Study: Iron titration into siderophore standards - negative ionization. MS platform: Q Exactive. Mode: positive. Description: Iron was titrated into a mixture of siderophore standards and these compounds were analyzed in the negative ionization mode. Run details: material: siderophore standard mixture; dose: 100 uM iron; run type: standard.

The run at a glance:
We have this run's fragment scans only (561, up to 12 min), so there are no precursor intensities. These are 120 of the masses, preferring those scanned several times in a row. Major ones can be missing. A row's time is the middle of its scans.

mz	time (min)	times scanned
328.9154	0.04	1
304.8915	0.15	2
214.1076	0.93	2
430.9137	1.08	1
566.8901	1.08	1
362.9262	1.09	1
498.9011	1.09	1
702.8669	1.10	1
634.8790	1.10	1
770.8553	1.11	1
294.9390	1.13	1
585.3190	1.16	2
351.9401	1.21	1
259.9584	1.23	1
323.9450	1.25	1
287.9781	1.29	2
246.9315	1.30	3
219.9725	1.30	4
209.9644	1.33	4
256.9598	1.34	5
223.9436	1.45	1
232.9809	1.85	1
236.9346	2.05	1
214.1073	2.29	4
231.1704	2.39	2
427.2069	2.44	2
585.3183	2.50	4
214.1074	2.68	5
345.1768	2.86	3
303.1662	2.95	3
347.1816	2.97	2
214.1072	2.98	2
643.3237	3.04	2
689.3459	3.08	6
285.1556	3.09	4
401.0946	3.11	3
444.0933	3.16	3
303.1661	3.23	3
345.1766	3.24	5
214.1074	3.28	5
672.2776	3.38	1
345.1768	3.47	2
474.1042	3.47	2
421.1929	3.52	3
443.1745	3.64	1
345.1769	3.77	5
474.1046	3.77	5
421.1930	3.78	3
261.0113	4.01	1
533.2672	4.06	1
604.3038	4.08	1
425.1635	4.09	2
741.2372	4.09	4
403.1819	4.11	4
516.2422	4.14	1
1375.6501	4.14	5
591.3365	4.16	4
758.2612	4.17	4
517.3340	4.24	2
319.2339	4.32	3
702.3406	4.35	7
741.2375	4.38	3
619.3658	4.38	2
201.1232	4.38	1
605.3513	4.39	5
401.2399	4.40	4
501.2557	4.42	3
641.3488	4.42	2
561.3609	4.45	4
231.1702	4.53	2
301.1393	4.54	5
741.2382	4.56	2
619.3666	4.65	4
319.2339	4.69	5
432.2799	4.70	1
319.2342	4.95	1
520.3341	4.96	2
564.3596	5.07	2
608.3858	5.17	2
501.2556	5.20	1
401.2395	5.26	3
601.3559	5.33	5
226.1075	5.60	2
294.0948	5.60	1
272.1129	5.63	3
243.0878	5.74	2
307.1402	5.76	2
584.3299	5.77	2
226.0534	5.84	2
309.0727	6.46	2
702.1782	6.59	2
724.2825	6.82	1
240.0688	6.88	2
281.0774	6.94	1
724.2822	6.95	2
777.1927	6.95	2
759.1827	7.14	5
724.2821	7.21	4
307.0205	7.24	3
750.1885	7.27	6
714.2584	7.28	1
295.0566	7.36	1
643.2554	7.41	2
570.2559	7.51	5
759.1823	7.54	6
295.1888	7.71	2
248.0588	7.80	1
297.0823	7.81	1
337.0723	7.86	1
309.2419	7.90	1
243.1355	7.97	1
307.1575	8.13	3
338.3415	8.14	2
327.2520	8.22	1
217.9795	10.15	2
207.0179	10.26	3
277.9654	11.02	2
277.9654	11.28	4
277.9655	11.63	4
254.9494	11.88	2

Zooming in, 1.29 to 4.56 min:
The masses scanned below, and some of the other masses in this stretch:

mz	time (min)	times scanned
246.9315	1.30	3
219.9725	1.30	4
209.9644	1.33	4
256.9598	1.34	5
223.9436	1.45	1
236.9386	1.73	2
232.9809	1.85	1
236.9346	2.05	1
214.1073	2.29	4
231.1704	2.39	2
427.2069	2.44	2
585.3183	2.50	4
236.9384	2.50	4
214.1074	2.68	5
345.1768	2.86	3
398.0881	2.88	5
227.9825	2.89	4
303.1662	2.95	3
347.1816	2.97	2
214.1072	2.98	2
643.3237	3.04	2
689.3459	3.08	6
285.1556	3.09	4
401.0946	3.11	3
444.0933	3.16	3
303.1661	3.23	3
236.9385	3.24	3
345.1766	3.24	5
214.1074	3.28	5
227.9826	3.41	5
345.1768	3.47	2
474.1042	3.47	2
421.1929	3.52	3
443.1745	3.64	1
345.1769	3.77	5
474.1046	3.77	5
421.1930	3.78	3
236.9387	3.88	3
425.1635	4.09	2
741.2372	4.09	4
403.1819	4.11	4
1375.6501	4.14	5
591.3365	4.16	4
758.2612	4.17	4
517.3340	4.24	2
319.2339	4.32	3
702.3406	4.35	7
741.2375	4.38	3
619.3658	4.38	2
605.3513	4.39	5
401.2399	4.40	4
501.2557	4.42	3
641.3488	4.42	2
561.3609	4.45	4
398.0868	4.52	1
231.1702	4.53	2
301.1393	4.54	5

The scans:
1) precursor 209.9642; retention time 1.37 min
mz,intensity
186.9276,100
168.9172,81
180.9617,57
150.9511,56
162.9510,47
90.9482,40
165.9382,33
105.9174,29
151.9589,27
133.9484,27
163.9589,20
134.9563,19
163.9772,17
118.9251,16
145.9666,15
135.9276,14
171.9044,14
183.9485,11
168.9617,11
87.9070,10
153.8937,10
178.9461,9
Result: Reads as inorganic or metal-containing ion.

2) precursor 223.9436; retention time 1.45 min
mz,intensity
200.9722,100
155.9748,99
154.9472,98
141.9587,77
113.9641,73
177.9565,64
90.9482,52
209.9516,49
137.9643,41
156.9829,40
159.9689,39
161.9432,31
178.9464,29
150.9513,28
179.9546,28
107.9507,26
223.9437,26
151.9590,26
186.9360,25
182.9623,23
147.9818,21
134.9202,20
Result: Reads as inorganic or metal-containing ion.

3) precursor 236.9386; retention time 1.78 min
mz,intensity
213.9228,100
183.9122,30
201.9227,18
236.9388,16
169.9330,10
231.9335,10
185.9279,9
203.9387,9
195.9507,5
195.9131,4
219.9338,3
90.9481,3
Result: Reads as inorganic or metal-containing ion.

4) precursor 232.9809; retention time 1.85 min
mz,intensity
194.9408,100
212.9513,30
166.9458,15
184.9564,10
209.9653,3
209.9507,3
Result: Reads as inorganic or metal-containing ion.

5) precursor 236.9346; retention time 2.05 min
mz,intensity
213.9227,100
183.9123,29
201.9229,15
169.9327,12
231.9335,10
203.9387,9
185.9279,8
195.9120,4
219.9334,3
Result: Reads as inorganic or metal-containing ion.

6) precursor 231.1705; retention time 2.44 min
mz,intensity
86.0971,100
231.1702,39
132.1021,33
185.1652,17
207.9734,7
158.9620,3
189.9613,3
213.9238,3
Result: Ion C11H23N2O3+, likely [M+H]+ of C11H22N2O3; structure open.
Peak formulas, by exact mass: 231.1702: C11H23N2O3+ precursor; 185.1652: C10H21N2O+; 132.1021: C6H14NO2+; 86.0971: C5H12N+
Candidates for C11H22N2O3 [M+H]+, with the chance of each: 0.25 Valylleucine, CC(C)CC(NC(=O)C(N)C(C)C)C(=O)O; 0.17 ValylIsoleucine, CCC(C)C(NC(=O)C(N)C(C)C)C(=O)O; 0.58 not listed

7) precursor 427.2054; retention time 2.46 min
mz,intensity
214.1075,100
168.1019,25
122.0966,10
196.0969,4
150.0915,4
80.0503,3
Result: Composition C20H31N2O8+; not identified further. Class: Carboxylic acids and derivatives.
Peak formulas, by exact mass: 214.1075: C10H16NO4+; 168.1019: C9H14NO2+; 122.0966: C8H12N+

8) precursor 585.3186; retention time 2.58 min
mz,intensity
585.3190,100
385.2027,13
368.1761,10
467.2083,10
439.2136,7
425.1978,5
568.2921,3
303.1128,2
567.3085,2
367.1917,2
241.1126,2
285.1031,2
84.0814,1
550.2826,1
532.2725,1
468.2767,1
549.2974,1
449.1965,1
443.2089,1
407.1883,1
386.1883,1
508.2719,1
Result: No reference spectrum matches. No formula scored well. Precursor loses NH3 to 568.2921, H2O to 567.3085. Low-mass fragments fit 84.0814 C5H10N+.

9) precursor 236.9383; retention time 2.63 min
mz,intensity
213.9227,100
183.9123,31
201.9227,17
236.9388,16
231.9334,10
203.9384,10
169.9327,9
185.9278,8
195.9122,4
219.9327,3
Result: Reads as inorganic or metal-containing ion.

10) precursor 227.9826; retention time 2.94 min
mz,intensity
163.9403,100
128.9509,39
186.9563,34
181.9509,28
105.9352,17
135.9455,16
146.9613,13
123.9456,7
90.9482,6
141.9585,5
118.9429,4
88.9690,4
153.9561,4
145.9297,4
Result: Reads as inorganic or metal-containing ion.

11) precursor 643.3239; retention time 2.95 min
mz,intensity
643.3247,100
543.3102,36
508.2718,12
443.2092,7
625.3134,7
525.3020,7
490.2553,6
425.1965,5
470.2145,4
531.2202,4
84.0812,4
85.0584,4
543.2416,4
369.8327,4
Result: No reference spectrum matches. No formula scored well. Precursor loses H2O to 625.3134. Low-mass fragments fit 84.0812 C5H10N+.

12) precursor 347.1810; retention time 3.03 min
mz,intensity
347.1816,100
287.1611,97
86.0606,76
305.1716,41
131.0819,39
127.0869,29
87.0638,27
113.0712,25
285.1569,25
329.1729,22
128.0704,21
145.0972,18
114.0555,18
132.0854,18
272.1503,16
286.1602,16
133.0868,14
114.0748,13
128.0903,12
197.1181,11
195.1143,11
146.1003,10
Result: Formula C15H26N2O7 ([M+H]+), rings plus double bonds: 4. No structure assigned.
Peak formulas, by exact mass: 347.1816: C15H27N2O7+ precursor; 305.1716: C13H25N2O6+; 287.1611: C13H23N2O5+; 285.1569: C14H23NO5+•; 272.1503: C13H22NO5+; 197.1181: C11H17O3+; 145.0972: C6H13N2O2+; 133.0868: C6H13O3+; 131.0819: C5H11N2O2+; 128.0704: C6H10NO2+; 127.0869: C6H11N2O+; 114.0555: C5H8NO2+; 113.0712: C5H9N2O+; 86.0606: C4H8NO+

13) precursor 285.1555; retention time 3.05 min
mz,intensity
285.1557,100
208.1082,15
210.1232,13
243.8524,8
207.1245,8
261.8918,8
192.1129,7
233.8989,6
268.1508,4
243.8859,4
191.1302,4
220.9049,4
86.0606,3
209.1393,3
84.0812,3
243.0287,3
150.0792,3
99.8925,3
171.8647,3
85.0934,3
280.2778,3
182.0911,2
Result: Ion formula probably C12H21N4O4+. A better scan would help confirm this.
Peak formulas, by exact mass: 285.1557: C12H21N4O4+ precursor; 210.1232: C10H16N3O2+; 209.1393: C10H17N4O+; 208.1082: C10H14N3O2+; 207.1245: C10H15N4O+; 192.1129: C10H14N3O+; 191.1302: C10H15N4+; 150.0792: C8H10N2O+•; 86.0606: C4H8NO+; 84.0812: C5H10N+

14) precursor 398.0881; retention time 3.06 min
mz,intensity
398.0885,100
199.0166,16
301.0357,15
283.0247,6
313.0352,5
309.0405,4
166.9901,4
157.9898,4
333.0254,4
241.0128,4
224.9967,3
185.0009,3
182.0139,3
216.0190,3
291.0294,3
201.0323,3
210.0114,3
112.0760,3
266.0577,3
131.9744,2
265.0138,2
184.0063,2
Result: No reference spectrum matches. No formula scored well. Low-mass fragments fit 112.0760 C6H10NO+.

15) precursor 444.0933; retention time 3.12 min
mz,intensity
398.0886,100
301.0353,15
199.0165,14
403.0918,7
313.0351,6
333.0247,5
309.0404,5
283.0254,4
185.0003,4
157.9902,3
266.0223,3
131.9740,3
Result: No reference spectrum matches. Ranked ion formulas (unconfirmed): C19H20ClN3NaO6+ 0.12. Precursor loses CH2O2 to 398.0886.

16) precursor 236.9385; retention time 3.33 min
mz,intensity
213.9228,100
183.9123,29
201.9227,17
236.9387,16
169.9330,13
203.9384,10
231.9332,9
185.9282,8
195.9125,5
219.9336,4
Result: Reads as inorganic or metal-containing ion.

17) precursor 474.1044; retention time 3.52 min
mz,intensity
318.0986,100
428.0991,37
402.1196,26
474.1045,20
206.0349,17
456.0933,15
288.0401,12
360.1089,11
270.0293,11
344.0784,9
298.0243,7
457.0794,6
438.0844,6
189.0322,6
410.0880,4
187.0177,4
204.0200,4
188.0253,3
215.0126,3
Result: Reads as metal adduct ion.

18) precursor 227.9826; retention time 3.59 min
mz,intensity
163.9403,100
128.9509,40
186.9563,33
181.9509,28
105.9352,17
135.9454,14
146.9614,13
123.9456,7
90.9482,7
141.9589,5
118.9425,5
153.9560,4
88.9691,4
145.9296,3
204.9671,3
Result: Reads as inorganic or metal-containing ion.

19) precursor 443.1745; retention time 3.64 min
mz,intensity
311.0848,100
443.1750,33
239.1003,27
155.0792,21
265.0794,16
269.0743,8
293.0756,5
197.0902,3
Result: Likely Schizokinen, CC(=O)N(O)CCCNC(=O)CC(O)(CC(=O)NCCCN(O)C(C)=O)C(=O)O (C16H28N4O9, [M+Na]+). Class: Fatty Acyls.
Peak formulas, by exact mass: 443.1750: C16H28N4NaO9+ precursor; 293.0756: C11H14N2NaO6+; 265.0794: C10H14N2NaO5+; 239.1003: C9H16N2NaO4+; 155.0792: C5H12N2NaO2+
Candidates for C16H28N4O9 [M+Na]+, with the chance of each: 0.72 Schizokinen, CC(=O)N(O)CCCNC(=O)CC(O)(CC(=O)NCCCN(O)C(C)=O)C(=O)O; 0.06 CC(CCN(O)C=O)NC(=O)CC(O)(CC(=O)NC(C)CCN(O)C=O)C(=O)O; 0.22 not listed

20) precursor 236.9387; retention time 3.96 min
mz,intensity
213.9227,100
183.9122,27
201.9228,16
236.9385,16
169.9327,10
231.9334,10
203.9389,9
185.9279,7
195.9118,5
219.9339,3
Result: Reads as inorganic or metal-containing ion.

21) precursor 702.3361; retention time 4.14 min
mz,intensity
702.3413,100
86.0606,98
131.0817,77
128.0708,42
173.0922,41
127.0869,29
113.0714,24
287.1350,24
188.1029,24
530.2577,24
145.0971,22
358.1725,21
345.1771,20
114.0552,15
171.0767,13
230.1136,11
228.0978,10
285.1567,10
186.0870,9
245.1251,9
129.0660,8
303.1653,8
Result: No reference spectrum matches. Ranked ion formulas (unconfirmed): C40H46F2N3O6+ 0.84. Top candidate: [M+H]+ of C40H45F2N3O6. Under C40H46F2N3O6+: fragment formulas: 287.1350 C17H17F2N2+, 230.1136 C9H16N3O4+, 228.0978 C9H14N3O4+, 188.1029 C7H14N3O3+, 186.0870 C7H12N3O3+, 173.0922 C7H13N2O3+, 171.0767 C7H11N2O3+, 145.0971 C6H13N2O2+, 131.0817 C5H11N2O2+, 129.0660 C5H9N2O2+, 128.0708 C6H10NO2+, 127.0869 C6H11N2O+, 114.0552 C5H8NO2+, 113.0714 C5H9N2O+, 86.0606 C4H8NO+.

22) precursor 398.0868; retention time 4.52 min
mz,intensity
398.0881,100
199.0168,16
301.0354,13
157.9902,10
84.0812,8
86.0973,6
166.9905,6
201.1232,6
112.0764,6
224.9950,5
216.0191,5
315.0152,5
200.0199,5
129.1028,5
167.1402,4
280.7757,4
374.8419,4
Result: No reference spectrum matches. Ranked ion formulas (unconfirmed): C12H20N3O10S+ 0.13. Low-mass fragments fit 129.1028 C6H13N2O+, 112.0764 C6H10NO+, 84.0812 C5H10N+. Commonly read as 84.0812 (lysine or pipecolate immonium), though other structures fit.

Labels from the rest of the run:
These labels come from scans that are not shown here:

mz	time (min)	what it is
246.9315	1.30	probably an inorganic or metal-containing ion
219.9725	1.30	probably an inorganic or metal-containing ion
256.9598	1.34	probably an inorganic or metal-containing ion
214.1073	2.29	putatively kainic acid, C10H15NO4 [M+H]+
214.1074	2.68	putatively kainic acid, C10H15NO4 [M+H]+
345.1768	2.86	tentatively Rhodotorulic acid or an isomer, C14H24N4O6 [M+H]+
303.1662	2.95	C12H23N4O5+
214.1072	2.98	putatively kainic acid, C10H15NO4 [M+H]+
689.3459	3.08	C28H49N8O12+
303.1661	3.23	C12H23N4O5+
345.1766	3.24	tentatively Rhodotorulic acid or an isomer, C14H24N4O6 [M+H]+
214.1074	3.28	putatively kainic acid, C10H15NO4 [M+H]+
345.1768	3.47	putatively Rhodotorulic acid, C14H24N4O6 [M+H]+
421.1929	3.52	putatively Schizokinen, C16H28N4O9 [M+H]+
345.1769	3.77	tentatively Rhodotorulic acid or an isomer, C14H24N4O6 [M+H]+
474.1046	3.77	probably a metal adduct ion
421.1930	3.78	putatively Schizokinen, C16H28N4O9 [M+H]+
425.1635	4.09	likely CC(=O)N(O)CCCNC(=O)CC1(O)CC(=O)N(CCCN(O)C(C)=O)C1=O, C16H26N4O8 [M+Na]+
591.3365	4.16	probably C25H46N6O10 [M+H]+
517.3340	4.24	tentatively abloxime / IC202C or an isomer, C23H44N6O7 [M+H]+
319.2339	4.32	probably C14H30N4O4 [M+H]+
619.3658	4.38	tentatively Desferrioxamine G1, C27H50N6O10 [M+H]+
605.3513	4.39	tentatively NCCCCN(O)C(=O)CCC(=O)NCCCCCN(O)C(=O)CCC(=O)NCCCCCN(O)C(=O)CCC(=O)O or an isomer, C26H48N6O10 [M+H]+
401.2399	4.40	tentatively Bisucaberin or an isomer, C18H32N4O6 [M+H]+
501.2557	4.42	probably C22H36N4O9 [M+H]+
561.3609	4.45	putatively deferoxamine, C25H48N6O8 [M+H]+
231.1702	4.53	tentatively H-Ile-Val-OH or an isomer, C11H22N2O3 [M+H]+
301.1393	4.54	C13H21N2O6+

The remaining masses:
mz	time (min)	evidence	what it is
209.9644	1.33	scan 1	probably an inorganic or metal-containing ion
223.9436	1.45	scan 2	probably an inorganic or metal-containing ion
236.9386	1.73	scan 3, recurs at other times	probably an inorganic or metal-containing ion (perhaps background, or a peak's tail)
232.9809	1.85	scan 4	probably an inorganic or metal-containing ion
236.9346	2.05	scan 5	probably an inorganic or metal-containing ion
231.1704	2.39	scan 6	probably C11H22N2O3 [M+H]+
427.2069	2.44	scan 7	C20H31N2O8+
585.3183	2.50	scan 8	no label
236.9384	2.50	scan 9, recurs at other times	probably an inorganic or metal-containing ion (perhaps background, or a peak's tail)
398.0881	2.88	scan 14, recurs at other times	no label (perhaps background, or a peak's tail)
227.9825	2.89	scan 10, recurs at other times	probably an inorganic or metal-containing ion (perhaps background, or a peak's tail)
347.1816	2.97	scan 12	probably C15H26N2O7 [M+H]+
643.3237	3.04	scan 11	no label
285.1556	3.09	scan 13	tentatively C12H21N4O4+
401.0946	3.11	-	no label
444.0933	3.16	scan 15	no label
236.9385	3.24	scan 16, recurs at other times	probably an inorganic or metal-containing ion (perhaps background, or a peak's tail)
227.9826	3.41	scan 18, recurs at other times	probably an inorganic or metal-containing ion (perhaps background, or a peak's tail)
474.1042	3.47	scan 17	probably a metal adduct ion
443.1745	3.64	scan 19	likely Schizokinen, C16H28N4O9 [M+Na]+
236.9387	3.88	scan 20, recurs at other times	probably an inorganic or metal-containing ion (perhaps background, or a peak's tail)
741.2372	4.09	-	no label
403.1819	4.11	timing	probably [M+H]+ of the molecule that gives 425.1635 (C16H26N4O8)
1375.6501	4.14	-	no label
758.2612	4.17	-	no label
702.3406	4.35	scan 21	no label
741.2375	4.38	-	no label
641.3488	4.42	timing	probably [M+Na]+ of the molecule that gives 619.3658 (tentatively Desferrioxamine G1)
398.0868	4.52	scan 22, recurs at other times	no label (perhaps background, or a peak's tail)

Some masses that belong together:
- At 4.09 min, 2 masses probably come from one molecule, likely CC(=O)N(O)CCCNC(=O)CC1(O)CC(=O)N(CCCN(O)C(C)=O)C1=O (C16H26N4O8): 425.1635 [M+Na]+ and 403.1819 [M+H]+.
- At 4.38 min, 2 masses probably come from one molecule, tentatively Desferrioxamine G1 (C27H50N6O10): 619.3658 [M+H]+ and 641.3488 [M+Na]+.